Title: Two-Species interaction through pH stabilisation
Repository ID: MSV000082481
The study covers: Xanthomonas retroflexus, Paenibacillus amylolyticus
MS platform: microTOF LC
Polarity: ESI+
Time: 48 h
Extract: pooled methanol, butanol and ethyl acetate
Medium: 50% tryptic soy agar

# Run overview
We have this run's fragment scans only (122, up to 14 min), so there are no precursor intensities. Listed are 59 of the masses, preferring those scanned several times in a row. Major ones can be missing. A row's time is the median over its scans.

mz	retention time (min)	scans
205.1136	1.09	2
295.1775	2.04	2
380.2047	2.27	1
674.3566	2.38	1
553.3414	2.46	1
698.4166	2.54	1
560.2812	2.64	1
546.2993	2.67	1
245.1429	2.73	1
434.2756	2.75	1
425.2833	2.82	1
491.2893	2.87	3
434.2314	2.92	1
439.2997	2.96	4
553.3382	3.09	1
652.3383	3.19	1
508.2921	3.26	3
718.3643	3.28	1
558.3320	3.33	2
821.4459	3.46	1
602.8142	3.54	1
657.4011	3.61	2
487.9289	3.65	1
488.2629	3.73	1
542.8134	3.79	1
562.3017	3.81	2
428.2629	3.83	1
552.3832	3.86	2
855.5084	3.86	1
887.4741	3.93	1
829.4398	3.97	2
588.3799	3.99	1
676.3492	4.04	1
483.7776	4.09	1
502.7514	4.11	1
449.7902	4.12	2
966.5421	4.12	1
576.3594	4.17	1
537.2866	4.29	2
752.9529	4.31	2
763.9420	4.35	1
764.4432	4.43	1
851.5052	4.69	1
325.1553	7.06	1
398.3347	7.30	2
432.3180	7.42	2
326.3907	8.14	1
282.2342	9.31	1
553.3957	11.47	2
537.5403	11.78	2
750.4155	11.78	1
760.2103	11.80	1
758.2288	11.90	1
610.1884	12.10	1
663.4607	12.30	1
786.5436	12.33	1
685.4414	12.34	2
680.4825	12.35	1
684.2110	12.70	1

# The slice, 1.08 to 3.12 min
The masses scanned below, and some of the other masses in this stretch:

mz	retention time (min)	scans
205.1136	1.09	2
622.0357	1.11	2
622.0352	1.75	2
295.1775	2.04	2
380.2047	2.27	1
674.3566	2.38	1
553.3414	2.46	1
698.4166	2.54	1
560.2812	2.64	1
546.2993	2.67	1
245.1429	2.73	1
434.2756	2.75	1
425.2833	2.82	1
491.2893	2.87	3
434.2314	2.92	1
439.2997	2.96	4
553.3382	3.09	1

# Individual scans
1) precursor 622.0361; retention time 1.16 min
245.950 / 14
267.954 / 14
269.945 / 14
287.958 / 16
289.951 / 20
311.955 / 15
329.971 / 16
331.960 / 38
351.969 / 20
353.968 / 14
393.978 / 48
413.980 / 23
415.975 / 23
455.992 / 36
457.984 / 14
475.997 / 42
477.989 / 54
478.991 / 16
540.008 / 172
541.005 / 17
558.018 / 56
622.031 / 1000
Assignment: Likely inorganic or metal-containing ion.

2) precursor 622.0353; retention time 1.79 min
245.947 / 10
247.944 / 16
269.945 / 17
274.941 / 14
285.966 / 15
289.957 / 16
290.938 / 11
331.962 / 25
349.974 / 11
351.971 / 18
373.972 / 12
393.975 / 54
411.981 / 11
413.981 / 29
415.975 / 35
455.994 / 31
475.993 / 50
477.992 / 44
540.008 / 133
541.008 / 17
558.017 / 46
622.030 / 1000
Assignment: Likely inorganic or metal-containing ion.

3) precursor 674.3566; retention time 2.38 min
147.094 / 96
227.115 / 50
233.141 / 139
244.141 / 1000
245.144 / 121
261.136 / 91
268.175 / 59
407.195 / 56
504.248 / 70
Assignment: C32H48N7O9+; most likely C32H47N7O9 as [M+H]+. No structure assigned. This scan alone may not settle the call.
Annotated peaks: m/z 147.094 C9H11N2+ | m/z 244.141 C9H18N5O3+
Candidates for C32H47N7O9 [M+H]+, with the chance of each: 37% CC(N)C(=O)NC(C(=O)N1CCCC1C(=O)NC(Cc1ccc(O)cc1)C(=O)N1CCCC1C(=O)NC(CCC(N)=O)C(=O)O)C(C)C | 63% something else

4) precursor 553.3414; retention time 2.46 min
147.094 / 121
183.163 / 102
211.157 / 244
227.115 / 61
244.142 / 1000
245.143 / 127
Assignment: Tentative composition C26H45N6O7+. This scan alone may not settle the call.
Annotated peaks: m/z 147.094 C9H11N2+ | m/z 211.157 C10H19N4O+ | m/z 244.142 C9H18N5O3+
Candidates for C26H44N6O7 [M+H]+, with the chance of each: 32% CC(C)CC(N)C(=O)N1CCCC1C(=O)NC(C(=O)N1CCCC1C(=O)NC(CCC(N)=O)C(=O)O)C(C)C | 68% something else

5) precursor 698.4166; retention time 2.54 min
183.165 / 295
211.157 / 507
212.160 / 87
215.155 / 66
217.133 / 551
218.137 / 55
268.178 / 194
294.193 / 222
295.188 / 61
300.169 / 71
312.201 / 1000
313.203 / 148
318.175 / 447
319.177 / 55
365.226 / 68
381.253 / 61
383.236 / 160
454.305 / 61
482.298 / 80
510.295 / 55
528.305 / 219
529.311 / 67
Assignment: C32H56N7O10+; most likely C32H55N7O10 as [M+H]+. No structure assigned. This scan alone may not settle the call.
Annotated peaks: m/z 211.157 C10H19N4O+ | m/z 215.155 C14H19N2+

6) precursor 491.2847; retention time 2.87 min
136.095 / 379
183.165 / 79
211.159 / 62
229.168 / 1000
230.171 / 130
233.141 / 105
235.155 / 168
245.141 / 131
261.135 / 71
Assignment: Tentatively tyrosyl-l-valyl-l-prolyl-l-leucine, CC(C)CC(NC(=O)C1CCCN1C(=O)C(NC(=O)C(N)Cc1ccc(O)cc1)C(C)C)C(=O)O or a related isomer (C25H38N4O6, [M+H]+). This scan alone may not settle the call.
Annotated peaks: m/z 229.168 C10H21N4O2+
Candidates for C25H38N4O6 [M+H]+, with the chance of each: 33% tyrosyl-l-valyl-l-prolyl-l-leucine, CC(C)CC(NC(=O)C1CCCN1C(=O)C(NC(=O)C(N)Cc1ccc(O)cc1)C(C)C)C(=O)O | 6% CCC(C)C(NC(=O)C1CCCN1C(=O)C(NC(=O)C(N)Cc1ccc(O)cc1)C(C)C)C(=O)O (in silico) | 61% something else

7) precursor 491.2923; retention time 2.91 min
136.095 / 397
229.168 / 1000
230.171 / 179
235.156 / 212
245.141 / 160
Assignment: Tentative composition C25H39N4O6+. This scan alone may not settle the call.
Annotated peaks: m/z 229.168 C10H21N4O2+
Candidates for C25H38N4O6 [M+H]+, with the chance of each: 29% tyrosyl-l-valyl-l-prolyl-l-leucine, CC(C)CC(NC(=O)C1CCCN1C(=O)C(NC(=O)C(N)Cc1ccc(O)cc1)C(C)C)C(=O)O | 5% CCC(C)C(NC(=O)C1CCCN1C(=O)C(NC(=O)C(N)Cc1ccc(O)cc1)C(C)C)C(=O)O (in silico) | 66% something else

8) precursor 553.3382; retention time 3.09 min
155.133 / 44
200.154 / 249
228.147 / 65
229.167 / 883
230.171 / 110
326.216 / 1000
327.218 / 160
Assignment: Tentative composition C26H45N6O7+. This scan alone may not settle the call.
Annotated peaks: m/z 228.147 C9H18N5O2+ | m/z 229.167 C10H21N4O2+

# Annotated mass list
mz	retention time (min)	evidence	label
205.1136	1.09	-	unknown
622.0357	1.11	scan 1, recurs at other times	probably an inorganic or metal-containing ion (perhaps background, or a peak's tail)
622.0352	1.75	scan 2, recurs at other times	probably an inorganic or metal-containing ion (perhaps background, or a peak's tail)
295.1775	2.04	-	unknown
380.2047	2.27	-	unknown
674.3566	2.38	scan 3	probably C32H47N7O9 [M+H]+
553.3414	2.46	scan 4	tentatively C26H45N6O7+
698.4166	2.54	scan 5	probably C32H55N7O10 [M+H]+
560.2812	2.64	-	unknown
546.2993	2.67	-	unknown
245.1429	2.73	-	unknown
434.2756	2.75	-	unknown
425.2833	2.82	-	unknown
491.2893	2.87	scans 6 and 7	tentatively tyrosyl-l-valyl-l-prolyl-l-leucine or an isomer, C25H38N4O6 [M+H]+
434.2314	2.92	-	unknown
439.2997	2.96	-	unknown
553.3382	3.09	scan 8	tentatively C26H45N6O7+